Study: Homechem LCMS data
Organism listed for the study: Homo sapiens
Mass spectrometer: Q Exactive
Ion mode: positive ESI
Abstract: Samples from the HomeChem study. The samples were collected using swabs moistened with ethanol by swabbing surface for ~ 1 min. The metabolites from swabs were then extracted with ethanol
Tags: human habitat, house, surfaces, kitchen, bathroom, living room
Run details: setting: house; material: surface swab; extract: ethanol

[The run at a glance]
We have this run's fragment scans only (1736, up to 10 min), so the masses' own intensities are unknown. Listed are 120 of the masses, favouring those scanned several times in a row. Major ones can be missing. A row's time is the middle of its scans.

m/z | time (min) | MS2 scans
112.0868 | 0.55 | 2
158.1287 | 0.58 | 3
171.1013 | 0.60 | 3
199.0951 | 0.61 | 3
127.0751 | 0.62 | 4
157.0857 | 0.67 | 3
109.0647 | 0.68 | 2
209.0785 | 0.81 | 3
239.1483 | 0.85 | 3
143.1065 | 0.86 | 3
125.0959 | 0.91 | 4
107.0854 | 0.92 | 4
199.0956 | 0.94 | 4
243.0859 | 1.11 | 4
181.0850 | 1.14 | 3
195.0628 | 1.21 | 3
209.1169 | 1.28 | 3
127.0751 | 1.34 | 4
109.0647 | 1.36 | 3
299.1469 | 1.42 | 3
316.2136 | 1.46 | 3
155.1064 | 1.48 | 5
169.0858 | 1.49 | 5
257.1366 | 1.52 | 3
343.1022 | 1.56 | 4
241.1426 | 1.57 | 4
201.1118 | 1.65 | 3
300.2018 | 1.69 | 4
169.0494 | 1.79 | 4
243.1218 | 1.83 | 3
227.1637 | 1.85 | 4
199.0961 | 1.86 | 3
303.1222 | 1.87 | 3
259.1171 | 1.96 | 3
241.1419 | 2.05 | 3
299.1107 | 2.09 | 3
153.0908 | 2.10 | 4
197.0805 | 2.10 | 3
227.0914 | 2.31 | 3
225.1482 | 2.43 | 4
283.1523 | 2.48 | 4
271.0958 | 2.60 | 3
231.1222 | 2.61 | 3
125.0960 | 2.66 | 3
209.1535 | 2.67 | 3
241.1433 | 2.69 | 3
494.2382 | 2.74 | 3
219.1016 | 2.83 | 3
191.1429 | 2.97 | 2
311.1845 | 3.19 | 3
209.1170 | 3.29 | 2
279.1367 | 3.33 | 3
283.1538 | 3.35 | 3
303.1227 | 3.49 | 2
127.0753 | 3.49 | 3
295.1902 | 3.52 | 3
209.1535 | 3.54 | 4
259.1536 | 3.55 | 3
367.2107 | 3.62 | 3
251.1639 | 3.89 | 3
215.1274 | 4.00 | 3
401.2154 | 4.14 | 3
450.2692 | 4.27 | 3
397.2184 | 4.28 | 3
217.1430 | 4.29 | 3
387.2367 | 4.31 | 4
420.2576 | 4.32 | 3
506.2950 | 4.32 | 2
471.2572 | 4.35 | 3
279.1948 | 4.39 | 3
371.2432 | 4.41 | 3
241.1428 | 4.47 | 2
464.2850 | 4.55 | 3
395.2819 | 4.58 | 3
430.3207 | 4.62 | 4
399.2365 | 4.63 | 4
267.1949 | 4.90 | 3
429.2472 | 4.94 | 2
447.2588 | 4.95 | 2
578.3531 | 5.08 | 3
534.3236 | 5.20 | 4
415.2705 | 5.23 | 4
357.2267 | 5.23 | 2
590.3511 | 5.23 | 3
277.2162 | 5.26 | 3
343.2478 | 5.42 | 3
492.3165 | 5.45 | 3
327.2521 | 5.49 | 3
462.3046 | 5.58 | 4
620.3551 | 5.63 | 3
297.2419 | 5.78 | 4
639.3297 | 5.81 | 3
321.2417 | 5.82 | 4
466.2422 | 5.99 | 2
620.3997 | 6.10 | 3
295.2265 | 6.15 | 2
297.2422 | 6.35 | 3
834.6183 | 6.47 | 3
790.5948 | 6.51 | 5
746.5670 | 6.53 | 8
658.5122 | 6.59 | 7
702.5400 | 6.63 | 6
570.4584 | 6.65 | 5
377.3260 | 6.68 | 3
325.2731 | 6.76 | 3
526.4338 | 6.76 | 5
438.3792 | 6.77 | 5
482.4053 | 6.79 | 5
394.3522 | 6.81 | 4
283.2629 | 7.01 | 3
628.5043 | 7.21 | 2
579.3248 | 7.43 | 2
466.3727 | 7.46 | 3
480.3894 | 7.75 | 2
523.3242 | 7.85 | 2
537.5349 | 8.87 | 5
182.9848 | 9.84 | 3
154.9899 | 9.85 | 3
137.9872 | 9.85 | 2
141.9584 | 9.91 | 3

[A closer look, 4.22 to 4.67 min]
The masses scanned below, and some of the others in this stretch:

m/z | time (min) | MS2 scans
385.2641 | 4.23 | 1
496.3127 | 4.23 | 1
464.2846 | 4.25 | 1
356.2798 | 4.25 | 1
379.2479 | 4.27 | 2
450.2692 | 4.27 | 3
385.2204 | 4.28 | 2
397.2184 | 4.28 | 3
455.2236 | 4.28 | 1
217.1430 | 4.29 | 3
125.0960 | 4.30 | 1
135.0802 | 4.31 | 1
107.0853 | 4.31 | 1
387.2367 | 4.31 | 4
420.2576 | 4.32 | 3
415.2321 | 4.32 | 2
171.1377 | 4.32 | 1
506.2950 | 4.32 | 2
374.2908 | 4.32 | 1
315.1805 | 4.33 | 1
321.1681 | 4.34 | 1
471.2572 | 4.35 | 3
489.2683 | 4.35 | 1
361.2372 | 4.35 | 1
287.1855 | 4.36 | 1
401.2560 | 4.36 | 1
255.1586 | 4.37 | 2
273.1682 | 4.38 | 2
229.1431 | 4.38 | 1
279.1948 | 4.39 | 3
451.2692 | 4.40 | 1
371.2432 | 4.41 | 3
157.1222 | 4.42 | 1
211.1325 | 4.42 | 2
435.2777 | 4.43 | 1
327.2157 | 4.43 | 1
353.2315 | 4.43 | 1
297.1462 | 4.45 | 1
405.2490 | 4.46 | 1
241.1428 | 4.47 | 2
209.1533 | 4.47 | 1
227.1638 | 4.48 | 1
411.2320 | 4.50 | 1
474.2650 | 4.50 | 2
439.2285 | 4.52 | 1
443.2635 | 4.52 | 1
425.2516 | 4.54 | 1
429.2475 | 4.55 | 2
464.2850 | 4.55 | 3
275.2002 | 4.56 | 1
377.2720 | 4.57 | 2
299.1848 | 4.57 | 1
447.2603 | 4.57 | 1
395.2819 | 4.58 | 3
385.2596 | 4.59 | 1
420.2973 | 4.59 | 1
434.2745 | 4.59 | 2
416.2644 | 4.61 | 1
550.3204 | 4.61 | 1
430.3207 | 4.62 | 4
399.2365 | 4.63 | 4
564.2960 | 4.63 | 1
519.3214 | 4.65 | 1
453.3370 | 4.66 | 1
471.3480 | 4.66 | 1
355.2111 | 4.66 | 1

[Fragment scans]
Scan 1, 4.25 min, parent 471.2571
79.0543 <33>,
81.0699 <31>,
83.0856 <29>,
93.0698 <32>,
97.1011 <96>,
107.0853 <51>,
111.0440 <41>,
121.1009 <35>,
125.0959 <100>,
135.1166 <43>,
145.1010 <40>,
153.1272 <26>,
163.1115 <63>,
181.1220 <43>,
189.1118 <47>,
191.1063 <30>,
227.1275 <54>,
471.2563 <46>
C24H39O9+; most likely C24H38O9 as [M+H]+. No structure assigned. Estimated probability 0.77.
Peaks:
- 471.2563 = C24H39O9+ precursor
- 227.1275 = C12H19O4+
- 191.1063 = C12H15O2+
- 189.1118 = C9H17O4+
- 181.1220 = C11H17O2+
- 163.1115 = C11H15O+
- 153.1272 = C10H17O+
- 145.1010 = C11H13+
- 135.1166 = C10H15+
- 111.0440 = C6H7O2+
- 107.0853 = C8H11+
- 97.1011 = C7H13+
- 93.0698 = C7H9+
- 83.0856 = C6H11+
- 81.0699 = C6H9+
- 79.0543 = C6H7+

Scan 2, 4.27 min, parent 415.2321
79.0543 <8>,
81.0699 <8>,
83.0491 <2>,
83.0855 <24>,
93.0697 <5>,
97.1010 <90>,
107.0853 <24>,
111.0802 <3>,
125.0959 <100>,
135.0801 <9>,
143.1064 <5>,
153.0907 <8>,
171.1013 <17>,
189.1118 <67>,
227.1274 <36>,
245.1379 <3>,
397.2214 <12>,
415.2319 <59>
Composition C21H35O8+; not identified further. Estimated probability 0.94.
Peaks:
- 415.2319 = C21H35O8+ precursor
- 397.2214 = C21H33O7+ (loss of H2O)
- 227.1274 = C12H19O4+ (loss of C9H16O4)
- 189.1118 = C9H17O4+
- 171.1013 = C9H15O3+
- 153.0907 = C9H13O2+
- 143.1064 = C8H15O2+
- 107.0853 = C8H11+
- 97.1010 = C7H13+
- 93.0697 = C7H9+
- 83.0855 = C6H11+
- 81.0699 = C6H9+
- 79.0543 = C6H7+

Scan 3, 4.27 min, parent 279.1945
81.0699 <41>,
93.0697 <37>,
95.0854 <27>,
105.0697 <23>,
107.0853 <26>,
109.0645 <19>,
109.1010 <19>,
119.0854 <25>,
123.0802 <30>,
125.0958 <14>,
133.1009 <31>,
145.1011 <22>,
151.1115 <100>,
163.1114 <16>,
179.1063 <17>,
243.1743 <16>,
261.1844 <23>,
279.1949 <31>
Composition C17H27O3+; not identified further. Estimated probability 1.00.
Peaks:
- 279.1949 = C17H27O3+ precursor
- 261.1844 = C17H25O2+ (loss of H2O)
- 243.1743 = C17H23O+ (loss of 2 H2O)
- 179.1063 = C11H15O2+ (loss of C6H12O)
- 163.1114 = C11H15O+ (loss of C6H12O2)
- 151.1115 = C10H15O+ (loss of C7H12O2)
- 145.1011 = C11H13+ (loss of C6H14O3)
- 119.0854 = C9H11+ (loss of C8H16O3)
- 109.1010 = C8H13+ (loss of C9H14O3)
- 109.0645 = C7H9O+ (loss of C10H18O2)
- 107.0853 = C8H11+ (loss of C9H16O3)
- 105.0697 = C8H9+ (loss of C9H18O3)
- 95.0854 = C7H11+ (loss of C10H16O3)
- 93.0697 = C7H9+ (loss of C10H18O3)
- 81.0699 = C6H9+ (loss of C11H18O3)

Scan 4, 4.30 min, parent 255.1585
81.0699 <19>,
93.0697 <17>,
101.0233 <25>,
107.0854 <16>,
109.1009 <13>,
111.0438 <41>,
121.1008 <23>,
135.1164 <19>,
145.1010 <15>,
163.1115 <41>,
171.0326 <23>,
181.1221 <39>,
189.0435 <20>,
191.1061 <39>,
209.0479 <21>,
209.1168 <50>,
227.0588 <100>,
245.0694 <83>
C14H23O4+; most likely C14H22O4 as [M+H]+. No structure assigned. A better scan would help confirm this. Estimated probability 0.76.
Peaks:
- 209.1168 = C12H17O3+ (loss of C2H6O)
- 191.1061 = C12H15O2+
- 181.1221 = C11H17O2+ (loss of C3H6O2)
- 163.1115 = C11H15O+ (loss of C3H8O3)
- 145.1010 = C11H13+
- 135.1164 = C10H15+ (loss of C4H8O4)
- 111.0438 = C6H7O2+ (loss of C8H16O2)
- 109.1009 = C8H13+ (loss of C6H10O4)
- 107.0854 = C8H11+ (loss of C6H12O4)
- 101.0233 = C4H5O3+ (loss of C10H18O)
- 93.0697 = C7H9+ (loss of C7H14O4)
- 81.0699 = C6H9+ (loss of C8H14O4)

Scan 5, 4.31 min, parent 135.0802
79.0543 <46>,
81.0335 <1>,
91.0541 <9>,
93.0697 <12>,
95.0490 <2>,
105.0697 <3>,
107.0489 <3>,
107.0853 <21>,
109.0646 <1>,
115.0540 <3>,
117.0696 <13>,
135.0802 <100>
Composition C9H11O+; not identified further. Estimated probability 1.00.
Peaks:
- 117.0696 = C9H9+ (loss of H2O)
- 107.0853 = C8H11+ (loss of CO)
- 107.0489 = C7H7O+ (loss of C2H4)
- 105.0697 = C8H9+ (loss of CH2O)
- 95.0490 = C6H7O+ (loss of C3H4)
- 93.0697 = C7H9+ (loss of C2H2O)
- 91.0541 = C7H7+ (loss of C2H4O)
- 79.0543 = C6H7+ (loss of C3H4O)

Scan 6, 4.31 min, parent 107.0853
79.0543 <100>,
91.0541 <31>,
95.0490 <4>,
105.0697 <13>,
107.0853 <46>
Composition C8H11+; not identified further. Estimated probability 1.00.
Peaks:
- 107.0853 = C8H11+ precursor
- 91.0541 = C7H7+ (loss of CH4)
- 79.0543 = C6H7+ (loss of C2H4)

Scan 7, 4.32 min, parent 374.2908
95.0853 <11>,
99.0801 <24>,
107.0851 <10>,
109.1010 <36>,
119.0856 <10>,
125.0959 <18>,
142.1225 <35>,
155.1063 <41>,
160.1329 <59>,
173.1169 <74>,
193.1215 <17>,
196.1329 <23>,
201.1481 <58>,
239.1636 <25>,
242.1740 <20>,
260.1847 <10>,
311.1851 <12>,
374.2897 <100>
Ion formula probably C20H40NO5+. Estimated probability 0.79.
Peaks:
- 374.2897 = C20H40NO5+ precursor
- 260.1847 = C13H26NO4+ (loss of C7H14O)
- 242.1740 = C13H24NO3+ (loss of C7H16O2)
- 201.1481 = C11H21O3+ (loss of C9H19NO2)
- 196.1329 = C11H18NO2+
- 193.1215 = C12H17O2+
- 173.1169 = C9H17O3+
- 160.1329 = C8H18NO2+
- 155.1063 = C9H15O2+
- 142.1225 = C8H16NO+
- 119.0856 = C9H11+
- 109.1010 = C8H13+
- 107.0851 = C8H11+
- 99.0801 = C6H11O+
- 95.0853 = C7H11+

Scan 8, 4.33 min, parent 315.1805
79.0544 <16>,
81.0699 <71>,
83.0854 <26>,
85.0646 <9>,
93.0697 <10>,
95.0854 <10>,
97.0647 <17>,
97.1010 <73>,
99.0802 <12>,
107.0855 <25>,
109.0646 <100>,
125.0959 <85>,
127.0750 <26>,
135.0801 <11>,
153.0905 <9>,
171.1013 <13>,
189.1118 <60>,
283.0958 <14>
C16H27O6+; most likely C16H26O6 as [M+H]+. No structure assigned. Estimated probability 0.83.
Peaks:
- 189.1118 = C9H17O4+ (loss of C7H10O2)
- 171.1013 = C9H15O3+ (loss of C7H12O3)
- 153.0905 = C9H13O2+ (loss of C7H14O4)
- 127.0750 = C7H11O2+ (loss of C9H16O4)
- 109.0646 = C7H9O+
- 107.0855 = C8H11+
- 99.0802 = C6H11O+
- 97.1010 = C7H13+
- 97.0647 = C6H9O+
- 95.0854 = C7H11+
- 93.0697 = C7H9+
- 85.0646 = C5H9O+
- 83.0854 = C6H11+
- 81.0699 = C6H9+
- 79.0544 = C6H7+

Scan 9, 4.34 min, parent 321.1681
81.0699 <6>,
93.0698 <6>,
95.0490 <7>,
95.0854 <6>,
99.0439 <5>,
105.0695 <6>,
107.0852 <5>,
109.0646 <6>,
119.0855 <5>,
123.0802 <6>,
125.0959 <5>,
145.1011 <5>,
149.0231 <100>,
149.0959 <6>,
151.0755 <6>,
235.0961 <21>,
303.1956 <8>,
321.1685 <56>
C18H25O5+; most likely C18H24O5 as [M+H]+. No structure assigned. Estimated probability 0.79.
Peaks:
- 321.1685 = C18H25O5+ precursor
- 235.0961 = C13H15O4+ (loss of C5H10O)
- 151.0755 = C9H11O2+ (loss of C9H14O3)
- 149.0959 = C10H13O+ (loss of C8H12O4)
- 149.0231 = C8H5O3+ (loss of C10H20O2)
- 145.1011 = C11H13+ (loss of C7H12O5)
- 119.0855 = C9H11+
- 109.0646 = C7H9O+
- 107.0852 = C8H11+
- 105.0695 = C8H9+
- 99.0439 = C5H7O2+
- 95.0854 = C7H11+
- 95.0490 = C6H7O+
- 93.0698 = C7H9+
- 81.0699 = C6H9+

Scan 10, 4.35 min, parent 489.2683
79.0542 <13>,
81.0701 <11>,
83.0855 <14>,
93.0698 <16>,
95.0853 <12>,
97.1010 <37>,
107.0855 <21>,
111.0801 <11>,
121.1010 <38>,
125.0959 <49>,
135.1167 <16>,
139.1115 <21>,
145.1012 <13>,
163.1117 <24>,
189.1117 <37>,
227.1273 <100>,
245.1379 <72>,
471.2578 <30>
Composition C24H41O10+; not identified further. Estimated probability 0.98.
Peaks:
- 471.2578 = C24H39O9+ (loss of H2O)
- 245.1379 = C12H21O5+
- 227.1273 = C12H19O4+
- 189.1117 = C9H17O4+
- 163.1117 = C11H15O+
- 145.1012 = C11H13+
- 139.1115 = C9H15O+
- 135.1167 = C10H15+
- 111.0801 = C7H11O+
- 107.0855 = C8H11+
- 97.1010 = C7H13+
- 95.0853 = C7H11+
- 93.0698 = C7H9+
- 83.0855 = C6H11+
- 81.0701 = C6H9+
- 79.0542 = C6H7+

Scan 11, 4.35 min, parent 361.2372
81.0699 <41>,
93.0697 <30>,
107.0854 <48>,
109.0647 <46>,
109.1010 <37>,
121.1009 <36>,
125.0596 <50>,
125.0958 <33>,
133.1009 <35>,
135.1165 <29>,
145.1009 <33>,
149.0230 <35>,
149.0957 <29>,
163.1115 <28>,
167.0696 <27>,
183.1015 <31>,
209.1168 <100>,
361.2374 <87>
Composition C22H33O4+; not identified further. Estimated probability 1.00.
Peaks:
- 361.2374 = C22H33O4+ precursor
- 209.1168 = C12H17O3+ (loss of C10H16O)
- 183.1015 = C10H15O3+ (loss of C12H18O)
- 167.0696 = C9H11O3+ (loss of C13H22O)
- 163.1115 = C11H15O+ (loss of C11H18O3)
- 149.0957 = C10H13O+
- 149.0230 = C8H5O3+
- 145.1009 = C11H13+
- 135.1165 = C10H15+
- 125.0596 = C7H9O2+
- 109.1010 = C8H13+
- 109.0647 = C7H9O+
- 107.0854 = C8H11+
- 93.0697 = C7H9+
- 81.0699 = C6H9+

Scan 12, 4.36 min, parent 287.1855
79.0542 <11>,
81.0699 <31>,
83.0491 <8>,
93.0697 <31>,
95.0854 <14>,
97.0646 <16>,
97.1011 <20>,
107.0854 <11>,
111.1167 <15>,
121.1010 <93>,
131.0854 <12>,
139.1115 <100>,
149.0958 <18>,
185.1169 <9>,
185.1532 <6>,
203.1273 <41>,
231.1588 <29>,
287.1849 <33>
C15H27O5+; most likely C15H26O5 as [M+H]+. No structure assigned. Estimated probability 0.85.
Peaks:
- 287.1849 = C15H27O5+ precursor
- 231.1588 = C12H23O4+ (loss of C3H4O)
- 203.1273 = C10H19O4+ (loss of C5H8O)
- 185.1532 = C11H21O2+ (loss of C4H6O3)
- 185.1169 = C10H17O3+ (loss of C5H10O2)
- 149.0958 = C10H13O+
- 139.1115 = C9H15O+ (loss of C6H12O4)
- 131.0854 = C10H11+
- 111.1167 = C8H15+ (loss of C7H12O5)
- 107.0854 = C8H11+ (loss of C7H16O5)
- 97.1011 = C7H13+ (loss of C8H14O5)
- 97.0646 = C6H9O+ (loss of C9H18O4)
- 95.0854 = C7H11+ (loss of C8H16O5)
- 93.0697 = C7H9+ (loss of C8H18O5)
- 83.0491 = C5H7O+
- 81.0699 = C6H9+
- 79.0542 = C6H7+

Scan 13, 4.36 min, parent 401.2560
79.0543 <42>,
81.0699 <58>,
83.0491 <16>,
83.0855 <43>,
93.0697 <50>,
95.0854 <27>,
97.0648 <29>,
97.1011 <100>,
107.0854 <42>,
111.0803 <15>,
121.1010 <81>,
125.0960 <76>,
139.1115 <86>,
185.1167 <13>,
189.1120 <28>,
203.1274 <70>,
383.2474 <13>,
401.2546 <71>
Low-mass fragments fit 139.1115 C9H15O+, 111.0803 C7H11O+, 107.0854 C8H11+, 97.1011 C7H13+, 97.0648 C6H9O+, 95.0854 C7H11+, 93.0697 C7H9+, 83.0855 C6H11+, 83.0491 C5H7O+, 81.0699 C6H9+, 79.0543 C6H7+. Ranked ion formulas (unconfirmed): C20H38N2O4P+, score 0.28. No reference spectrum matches.

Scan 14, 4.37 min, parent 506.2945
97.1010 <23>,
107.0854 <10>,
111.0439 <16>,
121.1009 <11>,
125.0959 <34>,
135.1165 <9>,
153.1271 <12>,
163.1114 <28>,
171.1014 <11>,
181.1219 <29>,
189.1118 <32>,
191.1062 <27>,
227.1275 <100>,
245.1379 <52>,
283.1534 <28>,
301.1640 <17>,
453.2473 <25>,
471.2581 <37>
Ion formula probably C24H44NO10+. Estimated probability 0.88.
Peaks:
- 471.2581 = C24H39O9+ (loss of H2O + NH3)
- 453.2473 = C24H37O8+ (loss of 2 H2O + NH3)
- 301.1640 = C15H25O6+
- 283.1534 = C15H23O5+
- 245.1379 = C12H21O5+
- 227.1275 = C12H19O4+
- 191.1062 = C12H15O2+
- 189.1118 = C9H17O4+
- 181.1219 = C11H17O2+
- 171.1014 = C9H15O3+
- 163.1114 = C11H15O+
- 153.1271 = C10H17O+
- 135.1165 = C10H15+
- 111.0439 = C6H7O2+
- 107.0854 = C8H11+
- 97.1010 = C7H13+

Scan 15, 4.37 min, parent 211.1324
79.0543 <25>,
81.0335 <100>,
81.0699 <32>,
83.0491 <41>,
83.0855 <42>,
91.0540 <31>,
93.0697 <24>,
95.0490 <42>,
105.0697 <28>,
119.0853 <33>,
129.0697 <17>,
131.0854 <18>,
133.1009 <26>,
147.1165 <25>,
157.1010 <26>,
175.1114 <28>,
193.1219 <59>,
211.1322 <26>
Level 3: related to the [M+H-H2O]+ ion of Brassylic acid, O=C(O)CCCCCCCCCCCC(=O)O, with -CH4 (-16.0313 Da). That gives C12H19O3+. Treat the relationship as a lead only.
Peaks:
- 211.1322 = C12H19O3+ precursor
- 193.1219 = C12H17O2+ (loss of H2O)
- 175.1114 = C12H15O+ (loss of 2 H2O)
- 157.1010 = C12H13+ (loss of 3 H2O)
- 147.1165 = C11H15+ (loss of CH2O2 + H2O)
- 131.0854 = C10H11+
- 129.0697 = C10H9+
- 119.0853 = C9H11+ (loss of C3H8O3)
- 105.0697 = C8H9+ (loss of C4H10O3)
- 95.0490 = C6H7O+ (loss of C6H12O2)
- 93.0697 = C7H9+ (loss of C5H10O3)
- 91.0540 = C7H7+ (loss of C5H12O3)
- 83.0855 = C6H11+ (loss of C6H8O3)
- 83.0491 = C5H7O+ (loss of C7H12O2)
- 81.0699 = C6H9+ (loss of C6H10O3)
- 81.0335 = C5H5O+ (loss of C7H14O2)
- 79.0543 = C6H7+ (loss of C6H12O3)

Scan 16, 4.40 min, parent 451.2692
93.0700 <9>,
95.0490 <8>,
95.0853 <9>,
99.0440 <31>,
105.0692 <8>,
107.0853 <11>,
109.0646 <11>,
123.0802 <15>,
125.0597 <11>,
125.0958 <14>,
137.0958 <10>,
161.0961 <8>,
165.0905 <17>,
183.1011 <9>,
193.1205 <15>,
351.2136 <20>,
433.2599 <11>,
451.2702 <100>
Losses from the precursor: H2O to 433.2599. Low-mass fragments fit 137.0958 C9H13O+, 125.0597 C7H9O2+, 109.0646 C7H9O+, 107.0853 C8H11+, 105.0692 C8H9+, 99.0440 C5H7O2+, 95.0853 C7H11+, 95.0490 C6H7O+, 93.0700 C7H9+. No formula scored well. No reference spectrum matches.

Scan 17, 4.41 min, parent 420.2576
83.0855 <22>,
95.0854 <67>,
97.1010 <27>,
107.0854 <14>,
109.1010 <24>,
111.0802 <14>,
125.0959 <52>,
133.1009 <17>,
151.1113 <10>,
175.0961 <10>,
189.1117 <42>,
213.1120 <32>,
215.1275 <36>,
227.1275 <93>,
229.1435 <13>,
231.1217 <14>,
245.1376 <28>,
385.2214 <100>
Ion formula probably C20H38NO8+.
Peaks:
- 385.2214 = C20H33O7+ (loss of H2O + NH3)
- 245.1376 = C12H21O5+ (loss of C8H17NO3)
- 231.1217 = C11H19O5+ (loss of C9H19NO3)
- 229.1435 = C12H21O4+ (loss of C8H17NO4)
- 227.1275 = C12H19O4+ (loss of C8H19NO4)
- 215.1275 = C11H19O4+
- 213.1120 = C11H17O4+
- 189.1117 = C9H17O4+
- 175.0961 = C8H15O4+
- 151.1113 = C10H15O+
- 111.0802 = C7H11O+
- 109.1010 = C8H13+
- 107.0854 = C8H11+
- 97.1010 = C7H13+
- 95.0854 = C7H11+
- 83.0855 = C6H11+

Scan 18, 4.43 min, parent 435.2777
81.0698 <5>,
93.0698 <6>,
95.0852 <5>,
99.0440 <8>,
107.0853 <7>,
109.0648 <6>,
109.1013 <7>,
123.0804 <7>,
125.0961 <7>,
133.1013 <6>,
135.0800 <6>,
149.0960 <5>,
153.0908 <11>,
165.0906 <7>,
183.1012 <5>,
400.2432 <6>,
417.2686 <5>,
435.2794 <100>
Ion formula probably C21H40NO8+. The selected precursor is its M+1 isotope peak. Estimated probability 0.74.

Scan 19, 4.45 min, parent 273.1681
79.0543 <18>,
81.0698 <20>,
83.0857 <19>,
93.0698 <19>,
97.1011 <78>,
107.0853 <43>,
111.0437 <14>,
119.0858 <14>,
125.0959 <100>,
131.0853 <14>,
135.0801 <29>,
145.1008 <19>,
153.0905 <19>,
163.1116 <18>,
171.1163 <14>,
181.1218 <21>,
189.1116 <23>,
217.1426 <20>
Ion formula probably C14H25O5+. Estimated probability 0.64.
Peaks:
- 217.1426 = C11H21O4+ (loss of C3H4O)
- 189.1116 = C9H17O4+ (loss of C5H8O)
- 181.1218 = C11H17O2+ (loss of C3H8O3)
- 171.1163 = C13H15+
- 163.1116 = C11H15O+
- 153.0905 = C9H13O2+ (loss of C5H12O3)
- 145.1008 = C11H13+
- 131.0853 = C10H11+
- 119.0858 = C9H11+
- 111.0437 = C6H7O2+ (loss of C8H18O3)
- 107.0853 = C8H11+ (loss of C6H14O5)
- 97.1011 = C7H13+ (loss of C7H12O5)
- 93.0698 = C7H9+ (loss of C7H16O5)
- 83.0857 = C6H11+ (loss of C8H14O5)
- 81.0698 = C6H9+ (loss of C8H16O5)
- 79.0543 = C6H7+ (loss of C8H18O5)

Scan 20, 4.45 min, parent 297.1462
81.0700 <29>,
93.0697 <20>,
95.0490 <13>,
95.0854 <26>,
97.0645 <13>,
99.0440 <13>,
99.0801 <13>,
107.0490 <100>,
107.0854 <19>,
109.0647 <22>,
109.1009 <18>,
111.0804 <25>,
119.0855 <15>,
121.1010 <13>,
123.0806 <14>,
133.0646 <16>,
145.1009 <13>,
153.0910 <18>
Ion formula probably C19H21O3+. Estimated probability 0.66.
Peaks:
- 153.0910 = C9H13O2+ (loss of C10H8O)
- 145.1009 = C11H13+ (loss of C8H8O3)
- 133.0646 = C9H9O+ (loss of C10H12O2)
- 119.0855 = C9H11+ (loss of C10H10O3)
- 111.0804 = C7H11O+ (loss of C12H10O2)
- 109.1009 = C8H13+ (loss of C11H8O3)
- 109.0647 = C7H9O+ (loss of C12H12O2)
- 107.0854 = C8H11+ (loss of C11H10O3)
- 107.0490 = C7H7O+ (loss of C12H14O2)
- 99.0801 = C6H11O+ (loss of C13H10O2)
- 99.0440 = C5H7O2+ (loss of C14H14O)
- 97.0645 = C6H9O+
- 95.0854 = C7H11+
- 95.0490 = C6H7O+
- 93.0697 = C7H9+
- 81.0700 = C6H9+

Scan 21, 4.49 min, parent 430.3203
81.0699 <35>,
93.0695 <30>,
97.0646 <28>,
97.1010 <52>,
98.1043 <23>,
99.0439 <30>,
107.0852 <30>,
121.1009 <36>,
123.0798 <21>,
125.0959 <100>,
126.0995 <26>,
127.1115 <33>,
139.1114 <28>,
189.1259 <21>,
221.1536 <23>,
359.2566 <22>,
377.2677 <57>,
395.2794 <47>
Low-mass fragments fit 139.1114 C9H15O+, 127.1115 C8H15O+, 107.0852 C8H11+, 99.0439 C5H7O2+, 97.1010 C7H13+, 97.0646 C6H9O+, 93.0695 C7H9+, 81.0699 C6H9+. No formula scored well. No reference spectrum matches.

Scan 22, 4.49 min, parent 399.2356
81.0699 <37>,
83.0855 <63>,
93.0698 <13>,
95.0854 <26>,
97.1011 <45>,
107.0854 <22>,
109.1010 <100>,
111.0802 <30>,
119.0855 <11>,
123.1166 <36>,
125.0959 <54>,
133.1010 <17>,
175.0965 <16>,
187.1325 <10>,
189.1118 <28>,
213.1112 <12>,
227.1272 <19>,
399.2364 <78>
Ion formula probably C21H35O7+. Another ion of the same compound would help confirm this. Estimated probability 0.81.
Peaks:
- 399.2364 = C21H35O7+ precursor
- 227.1272 = C12H19O4+ (loss of C9H16O3)
- 213.1112 = C11H17O4+ (loss of C10H18O3)
- 189.1118 = C9H17O4+
- 187.1325 = C10H19O3+
- 175.0965 = C8H15O4+
- 123.1166 = C9H15+
- 119.0855 = C9H11+
- 111.0802 = C7H11O+
- 109.1010 = C8H13+
- 107.0854 = C8H11+
- 97.1011 = C7H13+
- 95.0854 = C7H11+
- 93.0698 = C7H9+
- 83.0855 = C6H11+
- 81.0699 = C6H9+

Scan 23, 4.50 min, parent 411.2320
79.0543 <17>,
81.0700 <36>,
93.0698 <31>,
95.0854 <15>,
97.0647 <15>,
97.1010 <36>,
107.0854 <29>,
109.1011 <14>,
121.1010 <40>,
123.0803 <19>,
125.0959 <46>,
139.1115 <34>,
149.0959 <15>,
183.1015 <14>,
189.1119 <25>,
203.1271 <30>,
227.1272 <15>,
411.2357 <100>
Low-mass fragments fit 149.0959 C10H13O+, 139.1115 C9H15O+, 109.1011 C8H13+, 107.0854 C8H11+, 97.1010 C7H13+, 97.0647 C6H9O+, 95.0854 C7H11+, 93.0698 C7H9+, 81.0700 C6H9+, 79.0543 C6H7+. Ranked ion formulas (unconfirmed): C21H35N2O4S+, score 0.11. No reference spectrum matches.

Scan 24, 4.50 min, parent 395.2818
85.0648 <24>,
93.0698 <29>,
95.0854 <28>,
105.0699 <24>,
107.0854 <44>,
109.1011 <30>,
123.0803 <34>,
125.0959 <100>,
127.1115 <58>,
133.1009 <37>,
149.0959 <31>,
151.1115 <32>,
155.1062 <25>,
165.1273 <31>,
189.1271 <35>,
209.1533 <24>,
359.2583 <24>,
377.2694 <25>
Low-mass fragments fit 165.1273 C11H17O+, 155.1062 C9H15O2+, 151.1115 C10H15O+, 149.0959 C10H13O+, 127.1115 C8H15O+, 109.1011 C8H13+, 107.0854 C8H11+, 105.0699 C8H9+, 95.0854 C7H11+, 93.0698 C7H9+, 85.0648 C5H9O+. Ranked ion formulas (unconfirmed): C20H43O5S+, score 0.20; C22H40N2O2P+, score 0.11. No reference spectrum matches.

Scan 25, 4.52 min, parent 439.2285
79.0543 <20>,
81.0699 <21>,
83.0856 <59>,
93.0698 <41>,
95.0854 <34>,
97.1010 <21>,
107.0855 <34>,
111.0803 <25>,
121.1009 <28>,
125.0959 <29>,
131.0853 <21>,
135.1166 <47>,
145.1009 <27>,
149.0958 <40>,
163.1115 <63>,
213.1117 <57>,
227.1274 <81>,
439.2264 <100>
Low-mass fragments fit 163.1115 C11H15O+, 149.0958 C10H13O+, 145.1009 C11H13+, 135.1166 C10H15+, 131.0853 C10H11+, 111.0803 C7H11O+, 107.0855 C8H11+, 97.1010 C7H13+, 95.0854 C7H11+, 93.0698 C7H9+, 83.0856 C6H11+, 81.0699 C6H9+, 79.0543 C6H7+. Ranked ion formulas (unconfirmed): C18H35N2O10+, score 0.35. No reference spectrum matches.

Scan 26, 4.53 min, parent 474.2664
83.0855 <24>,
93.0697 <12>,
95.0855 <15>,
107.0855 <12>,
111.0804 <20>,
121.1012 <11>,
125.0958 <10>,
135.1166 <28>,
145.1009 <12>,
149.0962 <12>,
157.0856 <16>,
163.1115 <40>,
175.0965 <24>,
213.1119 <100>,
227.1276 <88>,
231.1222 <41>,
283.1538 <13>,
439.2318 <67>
Low-mass fragments fit 163.1115 C11H15O+, 157.0856 C8H13O3+, 149.0962 C10H13O+, 145.1009 C11H13+, 135.1166 C10H15+, 111.0804 C7H11O+, 107.0855 C8H11+, 95.0855 C7H11+, 93.0697 C7H9+, 83.0855 C6H11+. No formula scored well. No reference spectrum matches.

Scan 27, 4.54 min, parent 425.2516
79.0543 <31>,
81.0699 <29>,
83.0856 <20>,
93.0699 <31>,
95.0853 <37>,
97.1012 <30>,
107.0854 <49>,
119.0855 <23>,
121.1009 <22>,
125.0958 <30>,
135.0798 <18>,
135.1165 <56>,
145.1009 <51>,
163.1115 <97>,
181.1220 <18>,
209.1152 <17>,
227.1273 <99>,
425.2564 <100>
Low-mass fragments fit 163.1115 C11H15O+, 145.1009 C11H13+, 135.1165 C10H15+, 119.0855 C9H11+, 107.0854 C8H11+, 97.1012 C7H13+, 95.0853 C7H11+, 93.0699 C7H9+, 83.0856 C6H11+, 81.0699 C6H9+, 79.0543 C6H7+. Ranked ion formulas (unconfirmed): C23H37O7+, score 0.22. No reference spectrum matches.

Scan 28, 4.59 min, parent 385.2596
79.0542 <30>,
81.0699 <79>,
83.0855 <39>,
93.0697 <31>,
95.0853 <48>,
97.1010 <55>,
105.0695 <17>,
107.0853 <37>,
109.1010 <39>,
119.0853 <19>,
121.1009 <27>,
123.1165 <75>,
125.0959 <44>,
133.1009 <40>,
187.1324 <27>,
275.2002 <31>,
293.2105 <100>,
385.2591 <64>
Ion formula probably C21H37O6+. Estimated probability 0.70.
Peaks:
- 385.2591 = C21H37O6+ precursor
- 293.2105 = C18H29O3+ (loss of C3H8O3)
- 275.2002 = C18H27O2+
- 187.1324 = C10H19O3+ (loss of C11H18O3)
- 123.1165 = C9H15+
- 119.0853 = C9H11+
- 109.1010 = C8H13+
- 107.0853 = C8H11+
- 105.0695 = C8H9+
- 97.1010 = C7H13+
- 95.0853 = C7H11+
- 93.0697 = C7H9+
- 83.0855 = C6H11+
- 81.0699 = C6H9+
- 79.0542 = C6H7+

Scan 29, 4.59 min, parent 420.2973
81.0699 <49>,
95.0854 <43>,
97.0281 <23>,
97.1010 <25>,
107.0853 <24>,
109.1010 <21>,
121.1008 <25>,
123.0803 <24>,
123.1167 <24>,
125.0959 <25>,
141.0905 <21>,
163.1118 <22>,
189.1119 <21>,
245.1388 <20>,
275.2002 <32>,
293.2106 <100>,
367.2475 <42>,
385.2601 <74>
Losses from the precursor: H2O + NH3 to 385.2601. Low-mass fragments fit 163.1118 C11H15O+, 141.0905 C8H13O2+, 123.1167 C9H15+, 109.1010 C8H13+, 107.0853 C8H11+, 97.1010 C7H13+, 97.0281 C5H5O2+, 95.0854 C7H11+, 81.0699 C6H9+. No formula scored well. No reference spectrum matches.

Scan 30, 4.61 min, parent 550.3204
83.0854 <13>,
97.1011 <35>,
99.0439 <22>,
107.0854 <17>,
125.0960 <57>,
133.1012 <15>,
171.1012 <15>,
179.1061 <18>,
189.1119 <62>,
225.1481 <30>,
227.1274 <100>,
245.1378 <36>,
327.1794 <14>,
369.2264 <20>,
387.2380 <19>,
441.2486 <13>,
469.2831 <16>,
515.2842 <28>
C26H48NO11+; most likely C26H44O11 as [M+NH4]+. No structure assigned. A better scan would help confirm this. Estimated probability 0.89.
Peaks:
- 515.2842 = C26H43O10+ (loss of H2O + NH3)
- 441.2486 = C23H37O8+
- 387.2380 = C20H35O7+ (loss of C6H13NO4)
- 369.2264 = C20H33O6+ (loss of C6H15NO5)
- 327.1794 = C17H27O6+
- 245.1378 = C12H21O5+
- 227.1274 = C12H19O4+
- 225.1481 = C13H21O3+
- 189.1119 = C9H17O4+
- 179.1061 = C11H15O2+
- 171.1012 = C9H15O3+
- 107.0854 = C8H11+
- 99.0439 = C5H7O2+
- 97.1011 = C7H13+
- 83.0854 = C6H11+

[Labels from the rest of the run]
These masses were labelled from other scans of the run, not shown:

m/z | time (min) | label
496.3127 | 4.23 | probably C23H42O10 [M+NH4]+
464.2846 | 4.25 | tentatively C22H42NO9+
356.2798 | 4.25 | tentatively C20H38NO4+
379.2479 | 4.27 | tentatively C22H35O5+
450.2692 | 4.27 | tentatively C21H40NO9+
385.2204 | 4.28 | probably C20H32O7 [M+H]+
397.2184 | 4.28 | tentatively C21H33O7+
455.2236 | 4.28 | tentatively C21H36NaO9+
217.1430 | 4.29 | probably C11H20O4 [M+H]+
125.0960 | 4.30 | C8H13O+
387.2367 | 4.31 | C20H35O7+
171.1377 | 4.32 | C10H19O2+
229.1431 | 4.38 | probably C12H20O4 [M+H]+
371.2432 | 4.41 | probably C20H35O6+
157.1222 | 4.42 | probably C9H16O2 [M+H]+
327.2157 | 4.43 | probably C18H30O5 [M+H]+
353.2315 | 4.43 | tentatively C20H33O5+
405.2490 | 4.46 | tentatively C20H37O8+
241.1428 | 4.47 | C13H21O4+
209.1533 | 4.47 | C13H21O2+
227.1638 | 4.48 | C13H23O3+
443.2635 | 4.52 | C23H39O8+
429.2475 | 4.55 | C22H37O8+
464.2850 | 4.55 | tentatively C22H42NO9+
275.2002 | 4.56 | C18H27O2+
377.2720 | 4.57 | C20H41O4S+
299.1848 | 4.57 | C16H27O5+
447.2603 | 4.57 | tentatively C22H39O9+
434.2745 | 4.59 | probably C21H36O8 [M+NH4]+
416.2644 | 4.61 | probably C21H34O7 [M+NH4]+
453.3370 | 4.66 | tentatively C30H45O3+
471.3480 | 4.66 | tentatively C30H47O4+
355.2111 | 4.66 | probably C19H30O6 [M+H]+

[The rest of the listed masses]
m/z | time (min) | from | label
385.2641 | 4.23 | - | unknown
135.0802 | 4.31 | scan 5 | C9H11O+
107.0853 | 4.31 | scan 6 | C8H11+
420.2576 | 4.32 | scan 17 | tentatively C20H38NO8+
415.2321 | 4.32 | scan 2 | C21H35O8+
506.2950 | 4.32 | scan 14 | tentatively C24H44NO10+
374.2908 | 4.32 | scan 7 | tentatively C20H40NO5+
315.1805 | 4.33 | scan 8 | probably C16H26O6 [M+H]+
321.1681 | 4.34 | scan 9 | probably C18H24O5 [M+H]+
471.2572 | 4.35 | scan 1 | probably C24H38O9 [M+H]+
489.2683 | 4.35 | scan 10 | C24H41O10+
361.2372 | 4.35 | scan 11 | C22H33O4+
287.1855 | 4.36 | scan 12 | probably C15H26O5 [M+H]+
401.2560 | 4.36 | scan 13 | unknown
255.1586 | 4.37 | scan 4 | probably C14H22O4 [M+H]+
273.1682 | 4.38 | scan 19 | tentatively C14H25O5+
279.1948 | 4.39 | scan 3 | C17H27O3+
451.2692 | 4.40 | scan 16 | unknown
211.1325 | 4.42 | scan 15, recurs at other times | C12H19O3+ (perhaps background, or a peak's tail)
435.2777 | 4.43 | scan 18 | perhaps an isotope peak of C21H40NO8+
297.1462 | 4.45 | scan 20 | tentatively C19H21O3+
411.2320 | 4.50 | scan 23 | unknown
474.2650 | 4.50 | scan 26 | unknown
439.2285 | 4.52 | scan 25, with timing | probably [M+Na]+ of the molecule that gives 434.2745 (C21H36O8)
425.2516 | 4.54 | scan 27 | unknown
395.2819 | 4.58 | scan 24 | unknown
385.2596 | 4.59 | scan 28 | tentatively C21H37O6+
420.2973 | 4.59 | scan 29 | unknown
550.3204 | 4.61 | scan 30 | probably C26H44O11 [M+NH4]+
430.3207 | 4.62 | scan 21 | unknown
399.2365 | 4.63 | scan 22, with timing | probably [M+H-H2O]+ of the molecule that gives 434.2745 (C21H36O8)
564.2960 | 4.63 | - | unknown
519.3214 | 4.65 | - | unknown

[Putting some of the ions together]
- At 4.59 min, 3 masses probably come from one molecule, C21H36O8: 434.2745 [M+NH4]+, 439.2285 [M+Na]+ and 399.2365 [M+H-H2O]+.